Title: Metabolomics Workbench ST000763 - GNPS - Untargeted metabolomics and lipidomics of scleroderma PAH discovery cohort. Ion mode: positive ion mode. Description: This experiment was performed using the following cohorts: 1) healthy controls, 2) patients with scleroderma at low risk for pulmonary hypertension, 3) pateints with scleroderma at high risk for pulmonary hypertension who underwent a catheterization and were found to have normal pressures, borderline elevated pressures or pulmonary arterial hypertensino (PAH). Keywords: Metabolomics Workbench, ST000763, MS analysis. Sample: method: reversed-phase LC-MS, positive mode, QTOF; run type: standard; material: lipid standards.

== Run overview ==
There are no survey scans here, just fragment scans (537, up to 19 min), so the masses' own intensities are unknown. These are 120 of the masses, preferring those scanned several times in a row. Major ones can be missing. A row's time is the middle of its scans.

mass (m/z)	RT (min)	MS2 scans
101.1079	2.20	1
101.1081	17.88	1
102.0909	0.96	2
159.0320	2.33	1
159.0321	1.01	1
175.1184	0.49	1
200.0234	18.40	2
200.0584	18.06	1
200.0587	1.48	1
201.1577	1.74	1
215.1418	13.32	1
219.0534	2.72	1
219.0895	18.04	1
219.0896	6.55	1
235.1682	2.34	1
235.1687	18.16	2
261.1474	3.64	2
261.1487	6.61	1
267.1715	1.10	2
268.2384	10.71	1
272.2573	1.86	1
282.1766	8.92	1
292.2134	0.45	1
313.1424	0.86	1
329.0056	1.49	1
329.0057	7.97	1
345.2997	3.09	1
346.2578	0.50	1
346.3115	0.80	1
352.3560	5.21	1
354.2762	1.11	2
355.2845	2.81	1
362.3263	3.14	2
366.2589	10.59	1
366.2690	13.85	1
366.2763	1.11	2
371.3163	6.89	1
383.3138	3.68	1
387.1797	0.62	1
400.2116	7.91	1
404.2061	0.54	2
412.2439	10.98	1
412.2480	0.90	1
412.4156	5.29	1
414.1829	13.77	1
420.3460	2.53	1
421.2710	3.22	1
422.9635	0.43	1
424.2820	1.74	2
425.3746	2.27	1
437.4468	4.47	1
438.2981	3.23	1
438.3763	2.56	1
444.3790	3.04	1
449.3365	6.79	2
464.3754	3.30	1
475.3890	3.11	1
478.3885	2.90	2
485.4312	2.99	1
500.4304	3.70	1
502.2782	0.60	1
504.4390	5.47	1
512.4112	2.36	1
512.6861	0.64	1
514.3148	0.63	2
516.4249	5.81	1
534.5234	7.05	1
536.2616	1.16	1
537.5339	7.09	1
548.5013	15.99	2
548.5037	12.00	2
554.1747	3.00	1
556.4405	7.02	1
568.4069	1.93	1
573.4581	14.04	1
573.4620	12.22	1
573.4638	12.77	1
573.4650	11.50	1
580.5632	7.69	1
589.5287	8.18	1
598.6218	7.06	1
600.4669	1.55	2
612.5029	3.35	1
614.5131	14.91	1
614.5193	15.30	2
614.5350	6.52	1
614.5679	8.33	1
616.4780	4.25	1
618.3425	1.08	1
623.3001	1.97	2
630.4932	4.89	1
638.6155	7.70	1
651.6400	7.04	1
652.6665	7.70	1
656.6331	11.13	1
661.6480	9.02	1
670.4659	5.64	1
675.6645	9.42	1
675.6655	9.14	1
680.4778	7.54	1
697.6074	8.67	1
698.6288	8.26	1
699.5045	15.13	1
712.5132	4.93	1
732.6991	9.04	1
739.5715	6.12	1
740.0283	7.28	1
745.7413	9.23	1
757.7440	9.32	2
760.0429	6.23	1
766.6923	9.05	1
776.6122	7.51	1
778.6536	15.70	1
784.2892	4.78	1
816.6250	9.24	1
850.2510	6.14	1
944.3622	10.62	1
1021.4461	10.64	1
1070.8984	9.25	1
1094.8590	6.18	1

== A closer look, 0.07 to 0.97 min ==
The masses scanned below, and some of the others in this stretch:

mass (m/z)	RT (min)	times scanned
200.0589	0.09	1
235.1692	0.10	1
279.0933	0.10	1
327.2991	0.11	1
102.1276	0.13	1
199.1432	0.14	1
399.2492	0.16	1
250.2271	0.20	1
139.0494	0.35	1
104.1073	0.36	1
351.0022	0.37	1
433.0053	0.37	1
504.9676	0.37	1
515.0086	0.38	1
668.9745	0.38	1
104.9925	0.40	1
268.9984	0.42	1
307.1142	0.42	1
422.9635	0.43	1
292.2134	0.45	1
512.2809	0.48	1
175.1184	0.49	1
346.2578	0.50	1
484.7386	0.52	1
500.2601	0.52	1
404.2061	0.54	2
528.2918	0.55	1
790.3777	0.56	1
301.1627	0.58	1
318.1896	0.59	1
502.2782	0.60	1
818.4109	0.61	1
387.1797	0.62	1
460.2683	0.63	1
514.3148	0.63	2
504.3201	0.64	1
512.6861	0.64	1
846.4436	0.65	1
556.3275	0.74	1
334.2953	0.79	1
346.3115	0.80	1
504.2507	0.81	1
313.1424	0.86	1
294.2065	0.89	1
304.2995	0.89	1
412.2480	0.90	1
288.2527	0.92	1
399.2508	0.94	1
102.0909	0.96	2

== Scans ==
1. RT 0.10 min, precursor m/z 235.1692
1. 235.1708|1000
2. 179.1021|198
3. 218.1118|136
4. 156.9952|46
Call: C15H23O2+; most likely C15H22O2 as [M+H]+. No structure assigned.

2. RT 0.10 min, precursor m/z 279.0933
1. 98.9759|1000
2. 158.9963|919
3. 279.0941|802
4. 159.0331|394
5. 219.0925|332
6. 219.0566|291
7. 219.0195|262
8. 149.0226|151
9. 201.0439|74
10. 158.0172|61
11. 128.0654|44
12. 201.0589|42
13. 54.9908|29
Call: Ion formula C18H16OP+; adduct and structure open. Some main peaks are unassigned, so the spectrum may be mixed.

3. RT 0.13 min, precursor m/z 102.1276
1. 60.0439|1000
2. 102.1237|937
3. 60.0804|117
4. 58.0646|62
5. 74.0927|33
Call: Neutral losses: C3H6 to 60.0804. Fragments with one fitting formula: 60.0804 C3H10N+, 58.0646 C3H8N+.

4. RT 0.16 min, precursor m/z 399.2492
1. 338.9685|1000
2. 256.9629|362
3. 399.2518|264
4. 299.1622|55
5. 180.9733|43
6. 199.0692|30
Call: Tentative composition C18H40O7P+. Some main peaks are unassigned, so the spectrum may be mixed.

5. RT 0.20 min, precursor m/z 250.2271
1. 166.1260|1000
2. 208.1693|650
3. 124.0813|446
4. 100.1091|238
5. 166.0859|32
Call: Tentative composition C15H28N3+. This scan alone may not settle the call.

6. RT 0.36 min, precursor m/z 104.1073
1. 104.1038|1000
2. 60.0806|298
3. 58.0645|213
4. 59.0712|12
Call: Neutral losses: C2H6O to 58.0645. Fragments with one fitting formula: 60.0806 C3H10N+, 58.0645 C3H8N+. Candidate ion formulas, none certain: C5H14NO+, score 0.26.

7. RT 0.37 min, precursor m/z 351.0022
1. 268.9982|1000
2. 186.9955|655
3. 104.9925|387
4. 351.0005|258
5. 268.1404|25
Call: Reads as salt cluster ion (C8H12O8Na5+). (p = 0.88)

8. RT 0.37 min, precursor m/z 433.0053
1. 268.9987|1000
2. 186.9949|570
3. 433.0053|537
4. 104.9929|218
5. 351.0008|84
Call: Reads as salt cluster ion (C10H15O10Na6+). (p = 0.83)

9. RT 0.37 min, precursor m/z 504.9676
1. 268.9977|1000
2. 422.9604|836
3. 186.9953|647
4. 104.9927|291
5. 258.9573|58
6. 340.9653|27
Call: Reads as inorganic or metal-containing ion. This scan alone may not settle the call. (p = 0.73)

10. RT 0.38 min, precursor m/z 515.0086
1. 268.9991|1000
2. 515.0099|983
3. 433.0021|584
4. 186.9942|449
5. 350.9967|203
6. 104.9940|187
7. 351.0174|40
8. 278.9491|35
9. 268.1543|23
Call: Reads as salt cluster ion (C12H18O12Na7+). (p = 0.92)

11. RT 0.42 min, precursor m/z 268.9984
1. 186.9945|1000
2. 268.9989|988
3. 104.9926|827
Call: Reads as salt cluster ion (C6H9O6Na4+). (p = 0.97)

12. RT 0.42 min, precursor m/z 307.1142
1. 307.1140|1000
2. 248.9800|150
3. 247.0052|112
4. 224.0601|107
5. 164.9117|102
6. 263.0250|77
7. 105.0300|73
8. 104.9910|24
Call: Tentative composition C14H20NaO6+. Another ion of the same compound would help confirm this.

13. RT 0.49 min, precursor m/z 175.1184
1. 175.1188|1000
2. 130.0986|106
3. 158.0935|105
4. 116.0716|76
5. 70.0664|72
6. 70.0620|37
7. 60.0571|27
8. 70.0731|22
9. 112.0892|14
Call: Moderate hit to Arginine, NC(CCCN=C(N)N)C(=O)O; C6H14N4O2 as [M+H]+. The formula is firmer than the structure.
Assigned peaks: m/z 175.1188 precursor; m/z 158.0935 C6H12N3O2+ loss of NH3; m/z 130.0986 C5H12N3O+ loss of CH3NO; m/z 116.0716 C5H10NO2+ loss of CH5N3; m/z 70.0664 C4H8N+

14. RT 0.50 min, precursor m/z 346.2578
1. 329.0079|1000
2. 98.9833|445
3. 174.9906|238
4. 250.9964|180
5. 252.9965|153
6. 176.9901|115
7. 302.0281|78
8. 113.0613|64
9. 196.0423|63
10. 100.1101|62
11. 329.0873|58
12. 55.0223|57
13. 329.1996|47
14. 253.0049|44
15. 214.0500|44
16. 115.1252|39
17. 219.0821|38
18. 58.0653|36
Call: Tentative composition C18H36NO5+. Another ion of the same compound would help confirm this. Some main peaks are unassigned, so the spectrum may be mixed.

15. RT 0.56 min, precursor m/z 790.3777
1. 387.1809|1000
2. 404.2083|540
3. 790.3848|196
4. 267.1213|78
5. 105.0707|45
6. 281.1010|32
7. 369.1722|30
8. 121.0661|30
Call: Tentative composition C44H56NO12+. Another ion of the same compound would help confirm this. (p = 0.68).
Assigned peaks: m/z 790.3848 precursor; m/z 404.2083 C22H30NO6+; m/z 387.1809 C22H27O6+; m/z 267.1213 C14H19O5+; m/z 105.0707 C8H9+

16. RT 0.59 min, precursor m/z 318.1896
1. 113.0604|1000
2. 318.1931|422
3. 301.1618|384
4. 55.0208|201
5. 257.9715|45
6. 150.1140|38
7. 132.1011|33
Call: Fragments with one fitting formula: 113.0604 C6H9O2+.

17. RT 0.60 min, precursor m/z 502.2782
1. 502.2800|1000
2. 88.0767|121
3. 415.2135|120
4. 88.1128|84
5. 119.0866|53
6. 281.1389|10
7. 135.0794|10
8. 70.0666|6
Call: Fragments with one fitting formula: 119.0866 C9H11+, 88.1128 C5H14N+, 88.0767 C4H10NO+. Candidate ion formulas, none certain: C28H40NO7+, score 0.39.

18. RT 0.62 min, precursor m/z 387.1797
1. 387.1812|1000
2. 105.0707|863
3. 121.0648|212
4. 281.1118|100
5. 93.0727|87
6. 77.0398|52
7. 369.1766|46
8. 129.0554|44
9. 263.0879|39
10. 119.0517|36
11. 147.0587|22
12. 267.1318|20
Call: C22H27O6+; most likely C22H26O6 as [M+H]+. No structure assigned. (p = 0.89).
Ranked candidates for C22H26O6 [M+H]+: 0.51 Cc1ccc(C2OC3COC(c4ccc(C)cc4)OC3C(C(O)CO)O2)cc1; 0.05 Cc1ccc(C2OCC(C3OC(c4ccc(C)cc4)OC3C(O)CO)O2)cc1; 0.04 Cc1ccc(C2OCC(C(O)C(O)C3COC(c4ccc(C)cc4)O3)O2)cc1; 0.40 something else
Assigned peaks: m/z 387.1812 precursor; m/z 129.0554 C6H9O3+; m/z 121.0648 C8H9O+; m/z 105.0707 C8H9+; m/z 77.0398 C6H5+

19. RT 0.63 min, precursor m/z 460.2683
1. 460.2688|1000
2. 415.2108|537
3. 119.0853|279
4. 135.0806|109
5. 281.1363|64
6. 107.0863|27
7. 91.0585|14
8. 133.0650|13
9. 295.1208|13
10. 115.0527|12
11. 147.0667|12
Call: Tentative composition C26H38NO6+. (p = 0.59).
Assigned peaks: m/z 460.2688 precursor; m/z 415.2108 C24H31O6+ loss of C2H7N; m/z 135.0806 C9H11O+; m/z 119.0853 C9H11+; m/z 107.0863 C8H11+

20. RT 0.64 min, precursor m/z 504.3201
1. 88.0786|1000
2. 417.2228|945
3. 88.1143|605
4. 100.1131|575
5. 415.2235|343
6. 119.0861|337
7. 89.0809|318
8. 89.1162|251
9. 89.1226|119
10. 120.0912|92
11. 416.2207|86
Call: Fragments with one fitting formula: 119.0861 C9H11+, 100.1131 C6H14N+.

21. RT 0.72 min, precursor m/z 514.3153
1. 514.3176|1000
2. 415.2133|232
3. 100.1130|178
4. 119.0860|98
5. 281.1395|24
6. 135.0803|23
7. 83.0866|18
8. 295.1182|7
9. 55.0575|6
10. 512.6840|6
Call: Candidate ion formulas, none certain: C30H44NO6+, score 0.51. If C30H44NO6+: assigned ions: 415.2133 C24H31O6+, 281.1395 C15H21O5+, 135.0803 C9H11O+, 119.0860 C9H11+, 100.1130 C6H14N+, 83.0866 C6H11+.

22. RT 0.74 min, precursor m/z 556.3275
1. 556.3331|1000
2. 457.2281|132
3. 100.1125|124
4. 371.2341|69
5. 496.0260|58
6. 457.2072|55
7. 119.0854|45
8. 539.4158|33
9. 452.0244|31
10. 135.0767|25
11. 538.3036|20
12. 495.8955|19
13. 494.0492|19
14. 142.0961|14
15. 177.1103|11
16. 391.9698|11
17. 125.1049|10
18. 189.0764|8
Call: Fragments with one fitting formula: 119.0854 C9H11+, 100.1125 C6H14N+.

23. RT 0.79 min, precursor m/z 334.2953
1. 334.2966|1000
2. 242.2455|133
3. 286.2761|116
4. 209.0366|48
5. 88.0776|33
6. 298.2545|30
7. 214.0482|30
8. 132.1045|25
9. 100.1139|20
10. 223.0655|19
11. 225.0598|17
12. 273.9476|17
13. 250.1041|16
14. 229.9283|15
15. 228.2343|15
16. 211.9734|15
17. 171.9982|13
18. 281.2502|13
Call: Tentative composition C18H40NO4+. This scan alone may not settle the call.

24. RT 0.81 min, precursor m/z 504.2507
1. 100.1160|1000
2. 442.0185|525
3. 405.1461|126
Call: Tentative composition C29H34N3O5+.

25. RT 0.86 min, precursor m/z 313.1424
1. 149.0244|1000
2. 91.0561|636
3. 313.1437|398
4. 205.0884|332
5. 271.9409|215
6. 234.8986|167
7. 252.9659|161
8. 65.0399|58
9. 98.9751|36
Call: Tentative composition C19H21O4+. This scan alone may not settle the call.

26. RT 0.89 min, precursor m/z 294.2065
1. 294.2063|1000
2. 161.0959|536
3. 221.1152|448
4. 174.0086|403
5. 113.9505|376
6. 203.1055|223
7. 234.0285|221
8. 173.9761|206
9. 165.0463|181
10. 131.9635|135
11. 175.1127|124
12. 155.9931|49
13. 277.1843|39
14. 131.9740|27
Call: Ion formula C17H28NO3+; adduct and structure open. This scan alone may not settle the call.

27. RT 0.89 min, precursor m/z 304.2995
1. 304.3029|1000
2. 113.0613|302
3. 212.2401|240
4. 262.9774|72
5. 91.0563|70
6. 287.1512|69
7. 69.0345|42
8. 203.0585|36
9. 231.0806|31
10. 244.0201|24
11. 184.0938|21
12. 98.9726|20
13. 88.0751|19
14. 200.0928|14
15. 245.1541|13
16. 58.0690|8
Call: Ion formula C21H38N+; adduct and structure open. This scan alone may not settle the call.

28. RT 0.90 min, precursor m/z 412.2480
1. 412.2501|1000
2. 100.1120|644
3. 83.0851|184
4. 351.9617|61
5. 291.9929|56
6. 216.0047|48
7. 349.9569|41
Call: Fragments with one fitting formula: 100.1120 C6H14N+, 83.0851 C6H11+. Candidate ion formulas, none certain: C18H39NO7P+, score 0.11.

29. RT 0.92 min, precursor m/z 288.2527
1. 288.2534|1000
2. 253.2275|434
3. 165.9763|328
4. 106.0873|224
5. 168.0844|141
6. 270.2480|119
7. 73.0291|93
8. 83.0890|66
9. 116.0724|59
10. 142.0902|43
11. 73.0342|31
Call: Ion formula C16H34NO3+; adduct and structure open.

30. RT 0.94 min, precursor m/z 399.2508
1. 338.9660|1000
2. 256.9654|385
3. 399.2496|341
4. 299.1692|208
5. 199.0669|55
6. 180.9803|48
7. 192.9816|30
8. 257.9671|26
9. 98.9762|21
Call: Tentative composition C18H40O7P+. Some main peaks are unassigned, so the spectrum may be mixed.

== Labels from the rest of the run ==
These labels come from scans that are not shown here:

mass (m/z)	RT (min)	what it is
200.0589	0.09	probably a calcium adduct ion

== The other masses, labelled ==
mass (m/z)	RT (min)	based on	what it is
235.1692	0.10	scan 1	probably C15H22O2 [M+H]+
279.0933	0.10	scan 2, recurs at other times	probably C18H16OP+ (the spectrum may be mixed) (perhaps background, or a peak's tail)
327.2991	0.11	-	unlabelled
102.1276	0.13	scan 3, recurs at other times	unlabelled (perhaps background, or a peak's tail)
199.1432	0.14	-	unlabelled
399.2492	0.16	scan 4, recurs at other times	tentatively C18H40O7P+ (the spectrum may be mixed) (perhaps background, or a peak's tail)
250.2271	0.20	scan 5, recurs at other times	tentatively C15H28N3+ (perhaps background, or a peak's tail)
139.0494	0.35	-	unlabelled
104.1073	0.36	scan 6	unlabelled
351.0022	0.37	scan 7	probably a salt cluster ion
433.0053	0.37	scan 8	probably a salt cluster ion
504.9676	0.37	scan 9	probably an inorganic or metal-containing ion
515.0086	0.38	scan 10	probably a salt cluster ion
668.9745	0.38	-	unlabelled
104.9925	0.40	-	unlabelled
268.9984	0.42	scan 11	probably a salt cluster ion
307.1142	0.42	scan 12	tentatively C14H20NaO6+
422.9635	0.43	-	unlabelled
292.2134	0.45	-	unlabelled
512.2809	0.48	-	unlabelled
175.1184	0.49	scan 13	tentatively Arginine or an isomer, C6H14N4O2 [M+H]+
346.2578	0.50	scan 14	tentatively C18H36NO5+ (the spectrum may be mixed)
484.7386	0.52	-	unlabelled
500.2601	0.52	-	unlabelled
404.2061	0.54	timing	probably [M+NH4]+ of the molecule that gives 387.1797 (C22H26O6)
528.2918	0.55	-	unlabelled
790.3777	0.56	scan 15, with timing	probably [2M+NH4]+ of the molecule that gives 387.1797 (C22H26O6)
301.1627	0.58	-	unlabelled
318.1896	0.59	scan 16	unlabelled
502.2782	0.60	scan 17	unlabelled
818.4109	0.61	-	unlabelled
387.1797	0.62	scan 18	probably C22H26O6 [M+H]+
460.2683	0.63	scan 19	tentatively C26H38NO6+
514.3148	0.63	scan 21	unlabelled
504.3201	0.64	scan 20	unlabelled
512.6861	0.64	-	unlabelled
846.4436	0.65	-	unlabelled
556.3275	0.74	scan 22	unlabelled
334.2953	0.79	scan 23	tentatively C18H40NO4+
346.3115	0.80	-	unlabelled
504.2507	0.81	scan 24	tentatively C29H34N3O5+
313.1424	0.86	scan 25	tentatively C19H21O4+
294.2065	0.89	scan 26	probably C17H28NO3+
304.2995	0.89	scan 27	probably C21H38N+
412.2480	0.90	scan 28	unlabelled
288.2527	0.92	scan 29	probably C16H34NO3+
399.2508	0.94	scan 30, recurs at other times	tentatively C18H40O7P+ (the spectrum may be mixed) (perhaps background, or a peak's tail)
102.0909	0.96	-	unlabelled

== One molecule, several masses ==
- At 0.62 min, 3 masses probably come from one molecule, C22H26O6: 387.1797 [M+H]+, 404.2061 [M+NH4]+ and 790.3777 [2M+NH4]+.